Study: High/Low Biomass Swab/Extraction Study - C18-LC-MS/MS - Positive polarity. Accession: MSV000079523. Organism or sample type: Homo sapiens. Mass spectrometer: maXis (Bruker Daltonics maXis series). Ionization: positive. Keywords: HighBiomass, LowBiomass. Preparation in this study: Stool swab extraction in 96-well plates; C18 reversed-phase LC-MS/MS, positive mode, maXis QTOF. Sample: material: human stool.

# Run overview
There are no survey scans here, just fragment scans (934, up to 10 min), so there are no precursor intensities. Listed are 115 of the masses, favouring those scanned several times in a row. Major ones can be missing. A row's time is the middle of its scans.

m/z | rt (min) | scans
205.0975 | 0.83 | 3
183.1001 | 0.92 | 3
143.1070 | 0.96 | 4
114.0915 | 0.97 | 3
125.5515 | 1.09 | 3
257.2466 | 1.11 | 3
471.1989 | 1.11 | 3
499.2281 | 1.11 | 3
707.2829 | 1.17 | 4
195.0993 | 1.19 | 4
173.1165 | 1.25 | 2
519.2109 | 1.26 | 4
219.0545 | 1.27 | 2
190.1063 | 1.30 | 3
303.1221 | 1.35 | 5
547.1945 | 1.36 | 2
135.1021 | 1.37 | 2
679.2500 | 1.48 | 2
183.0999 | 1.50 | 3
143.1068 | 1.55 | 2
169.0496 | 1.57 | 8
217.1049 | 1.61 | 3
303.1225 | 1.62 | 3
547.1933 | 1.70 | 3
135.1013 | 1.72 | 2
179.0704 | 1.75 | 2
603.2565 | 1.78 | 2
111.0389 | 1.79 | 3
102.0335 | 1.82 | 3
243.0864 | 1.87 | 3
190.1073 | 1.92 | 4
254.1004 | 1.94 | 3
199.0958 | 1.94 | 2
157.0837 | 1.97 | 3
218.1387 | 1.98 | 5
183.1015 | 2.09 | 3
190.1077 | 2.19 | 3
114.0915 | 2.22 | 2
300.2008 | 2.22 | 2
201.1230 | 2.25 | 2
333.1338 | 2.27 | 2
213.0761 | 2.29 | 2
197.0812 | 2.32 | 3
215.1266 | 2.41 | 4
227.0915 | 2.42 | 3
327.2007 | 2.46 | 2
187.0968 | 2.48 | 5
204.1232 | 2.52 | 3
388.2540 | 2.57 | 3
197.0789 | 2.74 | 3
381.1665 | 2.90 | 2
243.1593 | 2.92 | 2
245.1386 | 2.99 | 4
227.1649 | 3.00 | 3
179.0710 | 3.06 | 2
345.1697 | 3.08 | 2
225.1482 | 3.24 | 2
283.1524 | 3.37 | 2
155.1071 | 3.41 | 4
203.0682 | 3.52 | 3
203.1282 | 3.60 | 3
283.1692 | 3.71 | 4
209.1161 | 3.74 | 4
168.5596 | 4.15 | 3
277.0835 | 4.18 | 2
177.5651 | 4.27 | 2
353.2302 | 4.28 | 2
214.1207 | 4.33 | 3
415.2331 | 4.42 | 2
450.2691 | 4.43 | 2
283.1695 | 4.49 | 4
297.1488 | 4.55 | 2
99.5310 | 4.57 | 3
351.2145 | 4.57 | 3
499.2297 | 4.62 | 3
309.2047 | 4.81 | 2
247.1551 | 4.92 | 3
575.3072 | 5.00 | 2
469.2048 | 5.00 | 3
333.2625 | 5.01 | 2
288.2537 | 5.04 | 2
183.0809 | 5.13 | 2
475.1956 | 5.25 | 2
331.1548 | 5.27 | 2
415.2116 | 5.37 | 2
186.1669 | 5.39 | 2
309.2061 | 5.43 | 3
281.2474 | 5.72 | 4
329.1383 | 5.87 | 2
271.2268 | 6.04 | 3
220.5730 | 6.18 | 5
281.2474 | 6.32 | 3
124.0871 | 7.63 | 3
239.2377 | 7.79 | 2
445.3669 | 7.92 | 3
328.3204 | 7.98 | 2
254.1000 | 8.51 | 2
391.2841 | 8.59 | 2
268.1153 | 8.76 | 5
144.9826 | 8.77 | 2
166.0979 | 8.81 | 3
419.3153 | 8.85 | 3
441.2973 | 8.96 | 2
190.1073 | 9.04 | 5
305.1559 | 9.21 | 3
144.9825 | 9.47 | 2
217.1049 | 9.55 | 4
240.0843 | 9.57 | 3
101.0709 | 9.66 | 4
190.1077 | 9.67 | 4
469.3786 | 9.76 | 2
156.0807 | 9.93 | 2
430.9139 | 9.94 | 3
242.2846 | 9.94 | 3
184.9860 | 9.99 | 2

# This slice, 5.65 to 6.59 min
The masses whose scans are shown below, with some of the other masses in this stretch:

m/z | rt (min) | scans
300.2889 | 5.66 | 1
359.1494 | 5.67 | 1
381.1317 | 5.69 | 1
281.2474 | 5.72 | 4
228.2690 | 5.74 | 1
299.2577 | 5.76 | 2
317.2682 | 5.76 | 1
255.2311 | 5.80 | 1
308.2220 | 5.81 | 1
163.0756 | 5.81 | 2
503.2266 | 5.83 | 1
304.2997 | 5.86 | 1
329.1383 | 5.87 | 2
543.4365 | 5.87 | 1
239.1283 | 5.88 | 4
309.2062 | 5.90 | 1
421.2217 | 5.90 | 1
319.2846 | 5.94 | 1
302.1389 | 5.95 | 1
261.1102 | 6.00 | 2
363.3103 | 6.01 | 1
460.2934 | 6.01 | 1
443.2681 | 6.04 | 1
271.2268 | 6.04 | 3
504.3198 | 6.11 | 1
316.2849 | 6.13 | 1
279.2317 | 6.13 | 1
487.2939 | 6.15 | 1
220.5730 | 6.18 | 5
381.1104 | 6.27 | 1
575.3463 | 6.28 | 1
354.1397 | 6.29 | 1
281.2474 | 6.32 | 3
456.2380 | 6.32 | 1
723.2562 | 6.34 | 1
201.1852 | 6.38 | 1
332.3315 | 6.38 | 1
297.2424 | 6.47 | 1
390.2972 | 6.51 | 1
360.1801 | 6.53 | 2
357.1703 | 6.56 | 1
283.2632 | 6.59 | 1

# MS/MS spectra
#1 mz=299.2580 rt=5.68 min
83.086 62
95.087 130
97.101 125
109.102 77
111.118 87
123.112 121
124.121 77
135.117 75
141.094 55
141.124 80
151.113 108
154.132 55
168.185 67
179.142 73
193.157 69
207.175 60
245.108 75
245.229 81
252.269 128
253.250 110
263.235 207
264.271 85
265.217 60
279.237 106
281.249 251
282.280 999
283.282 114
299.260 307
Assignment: Ion formula probably C18H35O3+. Some main peaks are unassigned, so the spectrum may be mixed.

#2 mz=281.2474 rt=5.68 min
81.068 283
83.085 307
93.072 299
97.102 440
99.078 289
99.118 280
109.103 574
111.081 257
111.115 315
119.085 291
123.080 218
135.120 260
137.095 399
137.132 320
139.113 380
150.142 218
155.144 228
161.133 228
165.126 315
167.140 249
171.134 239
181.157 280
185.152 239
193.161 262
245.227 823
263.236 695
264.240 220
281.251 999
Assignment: Likely the lipid FA 18:2 (C18H32O2, [M+H]+). Confidence 0.80.
Peak formulas, by exact mass:
  83.085 = C6H11+
  97.102 = C7H13+
  99.118 = C7H15+
  111.081 = C7H11O+
  119.085 = C9H11+
  123.080 = C8H11O+
  137.095 = C9H13O+
  137.132 = C10H17+
  139.113 = C9H15O+
  155.144 = C10H19O+
  165.126 = C11H17O+
  181.157 = C12H21O+
  185.152 = C11H21O2+ loss of C7H12
  245.227 = C18H29+ loss of 2 H2O
  263.236 = C18H31O+ loss of H2O
  281.251 = precursor

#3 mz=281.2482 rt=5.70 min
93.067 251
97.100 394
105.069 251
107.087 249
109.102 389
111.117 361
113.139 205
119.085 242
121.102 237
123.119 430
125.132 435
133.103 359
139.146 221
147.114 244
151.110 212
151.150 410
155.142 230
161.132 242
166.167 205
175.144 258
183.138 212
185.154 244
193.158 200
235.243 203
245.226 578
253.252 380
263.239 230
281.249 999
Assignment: Composition C18H33O2+; not identified further.

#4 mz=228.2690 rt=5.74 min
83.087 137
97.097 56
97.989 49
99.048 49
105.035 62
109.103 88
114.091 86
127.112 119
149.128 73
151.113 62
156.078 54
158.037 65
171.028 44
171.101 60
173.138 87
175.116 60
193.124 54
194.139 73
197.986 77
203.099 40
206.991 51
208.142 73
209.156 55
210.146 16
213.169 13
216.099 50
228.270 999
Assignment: Ion formula probably C15H34N+.

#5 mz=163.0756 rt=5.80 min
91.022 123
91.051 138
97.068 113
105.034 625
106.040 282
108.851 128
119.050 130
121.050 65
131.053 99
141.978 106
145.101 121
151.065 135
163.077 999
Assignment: Composition C10H11O2+; not identified further. Possibly formed in the source. Confidence 0.91.
Peak formulas, by exact mass:
  105.034 = C7H5O+ loss of C3H6O
  119.050 = C8H7O+ loss of C2H4O
  163.077 = precursor

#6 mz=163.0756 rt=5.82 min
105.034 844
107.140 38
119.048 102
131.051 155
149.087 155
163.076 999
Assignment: Composition C10H11O2+; not identified further. Possibly formed in the source. Confidence 0.93.
Peak formulas, by exact mass:
  105.034 = C7H5O+ loss of C3H6O
  119.048 = C8H7O+ loss of C2H4O
  131.051 = C9H7O+ loss of CH4O
  163.076 = precursor

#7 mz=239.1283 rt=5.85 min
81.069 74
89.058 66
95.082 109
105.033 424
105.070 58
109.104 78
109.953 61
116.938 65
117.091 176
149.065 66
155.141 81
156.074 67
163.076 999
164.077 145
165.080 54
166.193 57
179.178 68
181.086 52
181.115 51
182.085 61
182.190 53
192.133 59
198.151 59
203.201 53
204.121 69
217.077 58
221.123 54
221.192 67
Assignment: C13H19O4+; most likely C13H18O4 as [M+H]+. No structure assigned. Confidence 0.88. Class: Benzene and substituted derivatives.
Peak formulas, by exact mass:
  81.069 = C6H9+
  89.058 = C4H9O2+
  105.033 = C7H5O+
  105.070 = C8H9+
  117.091 = C6H13O2+
  163.076 = C10H11O2+ loss of C3H8O2
  181.086 = C10H13O3+ loss of C3H6O
Possible structures for C13H18O4 [M+H]+ (probability):
  1-(2-hydroxypropoxy)propan-2-yl benzoate, CC(O)COCC(C)OC(=O)c1ccccc1 (38%)
  1-(1-hydroxypropan-2-yloxy)propan-2-yl benzoate, CC(CO)OCC(C)OC(=O)c1ccccc1 (9%)
  other (53%)

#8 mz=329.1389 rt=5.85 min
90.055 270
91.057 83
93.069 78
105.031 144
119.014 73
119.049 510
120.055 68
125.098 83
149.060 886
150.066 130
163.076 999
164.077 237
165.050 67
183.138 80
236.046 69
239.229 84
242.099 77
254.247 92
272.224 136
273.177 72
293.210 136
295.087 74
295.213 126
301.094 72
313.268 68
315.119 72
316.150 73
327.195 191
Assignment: C19H21O5+; most likely C19H20O5 as [M+H]+. No structure assigned. Confidence 0.80.
Peak formulas, by exact mass:
  93.069 = C7H9+
  119.049 = C8H7O+
  125.098 = C8H13O+
  149.060 = C9H9O2+
  163.076 = C10H11O2+
Possible structures for C19H22O6 [M+H-H2O]+ (probability):
  Hirsutanonol, O=C(CCc1ccc(O)c(O)c1)CC(O)CCc1ccc(O)c(O)c1 (19%)
  other (81%)

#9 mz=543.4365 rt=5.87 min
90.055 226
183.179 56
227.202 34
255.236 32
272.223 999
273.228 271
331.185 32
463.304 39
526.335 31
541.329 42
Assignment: Composition C30H59N2O6+; not identified further. Confidence 0.99. Class: Carboxylic acids and derivatives.
Peak formulas, by exact mass:
  90.055 = C3H8NO2+
  272.223 = C15H30NO3+

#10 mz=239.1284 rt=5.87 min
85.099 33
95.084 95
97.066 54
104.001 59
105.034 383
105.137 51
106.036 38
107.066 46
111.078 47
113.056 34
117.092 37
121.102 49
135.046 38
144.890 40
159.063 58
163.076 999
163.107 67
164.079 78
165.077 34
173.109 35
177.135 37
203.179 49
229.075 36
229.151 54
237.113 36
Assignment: C13H19O4+; most likely C13H18O4 as [M+H]+. No structure assigned. This scan alone may not settle the call. Confidence 0.82.
Peak formulas, by exact mass:
  97.066 = C6H9O+
  105.034 = C7H5O+
  121.102 = C9H13+
  163.076 = C10H11O2+ loss of C3H8O2
Possible structures for C13H18O4 [M+H]+ (probability):
  1-(2-hydroxypropoxy)propan-2-yl benzoate, CC(O)COCC(C)OC(=O)c1ccccc1 (31%)
  1-(1-hydroxypropan-2-yloxy)propan-2-yl benzoate, CC(CO)OCC(C)OC(=O)c1ccccc1 (7%)
  other (62%)

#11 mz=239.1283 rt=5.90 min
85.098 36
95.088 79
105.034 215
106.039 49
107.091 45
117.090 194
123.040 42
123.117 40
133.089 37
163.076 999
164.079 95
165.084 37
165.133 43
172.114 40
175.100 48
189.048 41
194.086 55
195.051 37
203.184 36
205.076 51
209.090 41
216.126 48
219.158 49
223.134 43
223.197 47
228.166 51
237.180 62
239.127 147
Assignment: C13H19O4+; most likely C13H18O4 as [M+H]+. No structure assigned. This scan alone may not settle the call. Confidence 0.89.
Peak formulas, by exact mass:
  105.034 = C7H5O+
  117.090 = C6H13O2+
  123.117 = C9H15+
  163.076 = C10H11O2+ loss of C3H8O2
  239.127 = precursor
Possible structures for C13H18O4 [M+H]+ (probability):
  1-(2-hydroxypropoxy)propan-2-yl benzoate, CC(O)COCC(C)OC(=O)c1ccccc1 (31%)
  1-(1-hydroxypropan-2-yloxy)propan-2-yl benzoate, CC(CO)OCC(C)OC(=O)c1ccccc1 (10%)
  other (59%)

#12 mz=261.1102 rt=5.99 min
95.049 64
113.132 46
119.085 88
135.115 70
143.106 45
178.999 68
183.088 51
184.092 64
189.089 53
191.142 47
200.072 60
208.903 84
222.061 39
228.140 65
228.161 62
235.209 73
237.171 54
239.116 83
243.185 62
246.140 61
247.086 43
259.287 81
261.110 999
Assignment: Ion formula probably C13H18NaO4+. Another ion of the same compound would help confirm this.

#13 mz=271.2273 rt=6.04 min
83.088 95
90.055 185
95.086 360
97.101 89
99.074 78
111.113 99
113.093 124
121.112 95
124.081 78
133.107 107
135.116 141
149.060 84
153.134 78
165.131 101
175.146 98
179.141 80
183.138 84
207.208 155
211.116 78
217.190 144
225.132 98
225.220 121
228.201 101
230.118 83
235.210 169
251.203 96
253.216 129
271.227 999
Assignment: Ion formula probably C16H31O3+.

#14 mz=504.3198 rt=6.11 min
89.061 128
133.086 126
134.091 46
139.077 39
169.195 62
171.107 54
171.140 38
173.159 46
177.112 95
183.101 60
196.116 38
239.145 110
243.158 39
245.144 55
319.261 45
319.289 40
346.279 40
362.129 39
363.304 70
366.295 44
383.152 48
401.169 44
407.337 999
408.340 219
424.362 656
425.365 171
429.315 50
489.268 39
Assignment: [M+NH4]+ of C22H46O9S; a weak lead is C12-alkyl-5-ethoxy-sulfate, CCCCCCCCCCCCOCCOCCOCCOCCOCCOS(=O)(=O)O or something close to it. Confidence 0.59.
Peak formulas, by exact mass:
  89.061 = C4H9O2+
  133.086 = C6H13O3+
  169.195 = C12H25+
  177.112 = C8H17O4+
  183.101 = C10H15O3+
  319.261 = C21H35O2+
  346.279 = C19H40NO2S+
  407.337 = C22H47O6+ loss of H3NO3S

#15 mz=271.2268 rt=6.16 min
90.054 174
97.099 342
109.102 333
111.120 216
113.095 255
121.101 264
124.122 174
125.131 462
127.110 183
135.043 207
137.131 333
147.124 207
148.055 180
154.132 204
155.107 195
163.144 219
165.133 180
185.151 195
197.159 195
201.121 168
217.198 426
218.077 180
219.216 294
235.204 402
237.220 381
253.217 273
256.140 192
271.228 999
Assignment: Composition C16H31O3+; not identified further.

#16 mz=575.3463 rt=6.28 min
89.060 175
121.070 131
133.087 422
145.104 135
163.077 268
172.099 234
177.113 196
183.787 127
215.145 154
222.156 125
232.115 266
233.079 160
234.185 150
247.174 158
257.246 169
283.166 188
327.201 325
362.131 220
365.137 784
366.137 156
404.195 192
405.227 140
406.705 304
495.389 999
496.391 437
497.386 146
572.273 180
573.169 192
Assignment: Losses from the precursor: SO3 to 495.389. Low-mass fragments fit 89.060 C4H9O2+. Commonly read as 89.060 (polyethylene glycol unit), though other structures fit.

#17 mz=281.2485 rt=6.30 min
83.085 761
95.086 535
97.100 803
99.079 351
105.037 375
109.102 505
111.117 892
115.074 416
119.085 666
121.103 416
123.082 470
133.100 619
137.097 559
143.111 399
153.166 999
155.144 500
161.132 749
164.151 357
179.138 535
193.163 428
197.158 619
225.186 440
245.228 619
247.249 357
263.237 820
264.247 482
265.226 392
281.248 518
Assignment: Composition C18H33O2+; not identified further. Confidence 0.99.
Peak formulas, by exact mass:
  83.085 = C6H11+
  95.086 = C7H11+
  97.100 = C7H13+
  99.079 = C6H11O+
  109.102 = C8H13+
  111.117 = C8H15+
  119.085 = C9H11+
  121.103 = C9H13+
  133.100 = C10H13+
  137.097 = C9H13O+
  155.144 = C10H19O+
  225.186 = C14H25O2+ loss of C4H8
  245.228 = C18H29+ loss of 2 H2O
  263.237 = C18H31O+ loss of H2O
  281.248 = precursor

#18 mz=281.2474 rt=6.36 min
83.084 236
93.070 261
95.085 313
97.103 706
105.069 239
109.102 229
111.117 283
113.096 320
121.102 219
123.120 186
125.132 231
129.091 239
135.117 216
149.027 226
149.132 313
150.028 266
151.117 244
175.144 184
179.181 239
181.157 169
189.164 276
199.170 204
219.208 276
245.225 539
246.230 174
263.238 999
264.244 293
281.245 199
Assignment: Composition C18H33O2+; not identified further. Confidence 1.00.
Peak formulas, by exact mass:
  83.084 = C6H11+
  93.070 = C7H9+
  95.085 = C7H11+
  97.103 = C7H13+
  105.069 = C8H9+
  109.102 = C8H13+
  111.117 = C8H15+
  113.096 = C7H13O+
  121.102 = C9H13+
  125.132 = C9H17+
  129.091 = C7H13O2+
  135.117 = C10H15+
  149.132 = C11H17+
  179.181 = C13H23+
  199.170 = C12H23O2+ loss of C6H10
  245.225 = C18H29+ loss of 2 H2O
  263.238 = C18H31O+ loss of H2O
  281.245 = precursor

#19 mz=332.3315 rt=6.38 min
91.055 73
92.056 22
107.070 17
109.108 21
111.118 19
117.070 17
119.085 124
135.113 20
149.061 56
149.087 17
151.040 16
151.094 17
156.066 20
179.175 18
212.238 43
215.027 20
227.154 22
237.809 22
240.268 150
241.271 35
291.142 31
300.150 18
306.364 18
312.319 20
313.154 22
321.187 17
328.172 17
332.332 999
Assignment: [M]+ of C23H42N; a weak lead is Benzyl-dimethyl-tetradecylammonium, CCCCCCCCCCCCCC[N+](C)(C)Cc1ccccc1 or something close to it.

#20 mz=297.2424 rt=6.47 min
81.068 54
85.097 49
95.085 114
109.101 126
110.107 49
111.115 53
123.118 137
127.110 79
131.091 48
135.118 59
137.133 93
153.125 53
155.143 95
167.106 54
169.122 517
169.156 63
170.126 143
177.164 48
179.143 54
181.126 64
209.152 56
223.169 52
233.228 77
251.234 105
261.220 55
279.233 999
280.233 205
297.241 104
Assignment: Composition C18H33O3+; not identified further. Confidence 1.00.
Peak formulas, by exact mass:
  95.085 = C7H11+
  109.101 = C8H13+
  123.118 = C9H15+
  135.118 = C10H15+
  137.133 = C10H17+
  155.143 = C10H19O+
  167.106 = C10H15O2+
  169.122 = C10H17O2+
  177.164 = C13H21+
  179.143 = C12H19O+
  209.152 = C13H21O2+ loss of C5H12O
  223.169 = C14H23O2+ loss of C4H10O
  233.228 = C17H29+ loss of CH2O2 + H2O
  261.220 = C18H29O+ loss of 2 H2O
  279.233 = C18H31O2+ loss of H2O
  297.241 = precursor

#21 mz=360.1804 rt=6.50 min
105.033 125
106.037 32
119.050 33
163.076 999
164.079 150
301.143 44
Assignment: [M+NH4]+ of C20H22O5; best candidate, uncertain: Di(propylene glycol) dibenzoate, CC(COCC(C)OC(=O)c1ccccc1)OC(=O)c1ccccc1. Confidence 0.60.
Peak formulas, by exact mass:
  105.033 = C7H5O+
  163.076 = C10H11O2+
  301.143 = C18H21O4+ loss of C2H5NO
Possible structures for C20H22O5 [M+NH4]+ (probability):
  Di(propylene glycol) dibenzoate, CC(COCC(C)OC(=O)c1ccccc1)OC(=O)c1ccccc1 (60%)
  2-(2-benzoyloxypropoxy)propyl benzoate, CC(COC(=O)c1ccccc1)OCC(C)OC(=O)c1ccccc1 (14%)
  2-(1-benzoyloxypropan-2-yloxy)propyl benzoate, CC(COC(=O)c1ccccc1)OC(C)COC(=O)c1ccccc1 (6%)
  3-(3-benzoyloxypropoxy)propyl benzoate, O=C(OCCCOCCCOC(=O)c1ccccc1)c1ccccc1 (4%)
  other (16%)

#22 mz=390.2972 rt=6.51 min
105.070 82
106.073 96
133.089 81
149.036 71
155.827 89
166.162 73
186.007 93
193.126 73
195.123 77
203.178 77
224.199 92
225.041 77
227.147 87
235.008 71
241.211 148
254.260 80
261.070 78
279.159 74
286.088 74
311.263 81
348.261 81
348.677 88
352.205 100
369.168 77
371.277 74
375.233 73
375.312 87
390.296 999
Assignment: Ion formula probably C22H41NNaO3+. Another ion of the same compound would help confirm this.

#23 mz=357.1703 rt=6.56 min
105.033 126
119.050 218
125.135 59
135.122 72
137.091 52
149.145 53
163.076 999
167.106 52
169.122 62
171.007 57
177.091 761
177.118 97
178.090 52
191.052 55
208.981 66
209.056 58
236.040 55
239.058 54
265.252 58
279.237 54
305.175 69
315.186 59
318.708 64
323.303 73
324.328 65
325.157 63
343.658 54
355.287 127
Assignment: Composition C21H25O5+; not identified further. Confidence 0.98.
Peak formulas, by exact mass:
  105.033 = C7H5O+
  119.050 = C8H7O+
  163.076 = C10H11O2+
  167.106 = C10H15O2+
  169.122 = C10H17O2+
  177.091 = C11H13O2+
Possible structures (probability):
  Hexahydrocurcumin, COc1cc(CCC(=O)CC(O)CCc2ccc(O)c(OC)c2)ccc1O as [M+H-H2O]+ (24%)
  3-(3-benzoyloxypropoxy)propyl 4-methylbenzoate, Cc1ccc(C(=O)OCCCOCCCOC(=O)c2ccccc2)cc1 as [M+H]+ (9%)
  other (67%)

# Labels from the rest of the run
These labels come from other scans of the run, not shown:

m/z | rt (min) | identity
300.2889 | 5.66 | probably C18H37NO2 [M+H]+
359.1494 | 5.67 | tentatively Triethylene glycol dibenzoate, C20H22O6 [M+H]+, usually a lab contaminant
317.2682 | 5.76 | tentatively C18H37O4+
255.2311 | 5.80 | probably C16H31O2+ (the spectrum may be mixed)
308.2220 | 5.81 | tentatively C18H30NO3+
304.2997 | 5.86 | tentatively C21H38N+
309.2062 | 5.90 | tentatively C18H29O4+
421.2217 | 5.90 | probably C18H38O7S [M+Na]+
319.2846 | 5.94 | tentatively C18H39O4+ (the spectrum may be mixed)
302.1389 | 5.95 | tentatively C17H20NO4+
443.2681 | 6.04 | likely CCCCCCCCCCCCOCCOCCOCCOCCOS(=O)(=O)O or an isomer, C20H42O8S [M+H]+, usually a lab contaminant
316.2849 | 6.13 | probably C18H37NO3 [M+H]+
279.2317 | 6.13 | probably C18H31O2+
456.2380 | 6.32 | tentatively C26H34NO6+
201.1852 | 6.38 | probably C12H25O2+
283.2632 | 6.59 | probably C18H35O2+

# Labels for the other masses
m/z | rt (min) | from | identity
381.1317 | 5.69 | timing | probably [M+Na]+ of the molecule that gives 359.1494 (tentatively Triethylene glycol dibenzoate), usually a lab contaminant
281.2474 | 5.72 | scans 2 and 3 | likely FA 18:2, C18H32O2 [M+H]+
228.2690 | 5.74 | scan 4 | tentatively C15H34N+
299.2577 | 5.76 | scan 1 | tentatively C18H35O3+ (the spectrum may be mixed)
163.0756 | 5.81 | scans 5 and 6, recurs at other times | C10H11O2+ (perhaps background, or a peak's tail)
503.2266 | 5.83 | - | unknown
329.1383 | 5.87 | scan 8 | probably C19H20O5 [M+H]+
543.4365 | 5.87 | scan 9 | C30H59N2O6+
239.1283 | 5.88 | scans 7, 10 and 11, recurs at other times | probably C13H18O4 [M+H]+ (perhaps background, or a peak's tail)
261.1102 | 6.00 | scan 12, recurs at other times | tentatively C13H18NaO4+ (perhaps background, or a peak's tail)
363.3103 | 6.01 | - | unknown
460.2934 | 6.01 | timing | probably [M+NH4]+ of the molecule that gives 443.2681 (likely CCCCCCCCCCCCOCCOCCOCCOCCOS(=O)(=O)O or an isomer), usually a lab contaminant
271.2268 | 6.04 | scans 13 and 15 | tentatively C16H31O3+
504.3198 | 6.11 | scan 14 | tentatively C12-alkyl-5-ethoxy-sulfate or an isomer, C22H46O9S [M+NH4]+, usually a lab contaminant
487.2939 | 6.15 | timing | probably [M+H]+ of the molecule that gives 504.3198 (tentatively C12-alkyl-5-ethoxy-sulfate or an isomer), usually a lab contaminant
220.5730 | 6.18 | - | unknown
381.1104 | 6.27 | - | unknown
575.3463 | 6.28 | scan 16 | unknown
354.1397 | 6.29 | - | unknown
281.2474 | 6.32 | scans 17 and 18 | C18H33O2+
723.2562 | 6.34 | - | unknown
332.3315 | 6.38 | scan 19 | tentatively Benzyl-dimethyl-tetradecylammonium or an isomer, C23H42N [M]+, usually a lab contaminant
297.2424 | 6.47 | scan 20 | C18H33O3+
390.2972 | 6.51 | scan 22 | tentatively C22H41NNaO3+
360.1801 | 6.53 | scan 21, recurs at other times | tentatively Di(propylene glycol) dibenzoate, C20H22O5 [M+NH4]+, usually a lab contaminant (perhaps background, or a peak's tail)
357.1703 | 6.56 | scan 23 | C21H25O5+

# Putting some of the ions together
- At 5.67 min, 2 masses probably come from one molecule, tentatively Triethylene glycol dibenzoate (C20H22O6), usually a lab contaminant: 359.1494 [M+H]+ and 381.1317 [M+Na]+.
- At 6.04 min, 2 masses probably come from one molecule, likely CCCCCCCCCCCCOCCOCCOCCOCCOS(=O)(=O)O or an isomer (C20H42O8S), usually a lab contaminant: 443.2681 [M+H]+ and 460.2934 [M+NH4]+.
- At 6.11 min, 2 masses probably come from one molecule, tentatively C12-alkyl-5-ethoxy-sulfate or an isomer (C22H46O9S), usually a lab contaminant: 504.3198 [M+NH4]+ and 487.2939 [M+H]+.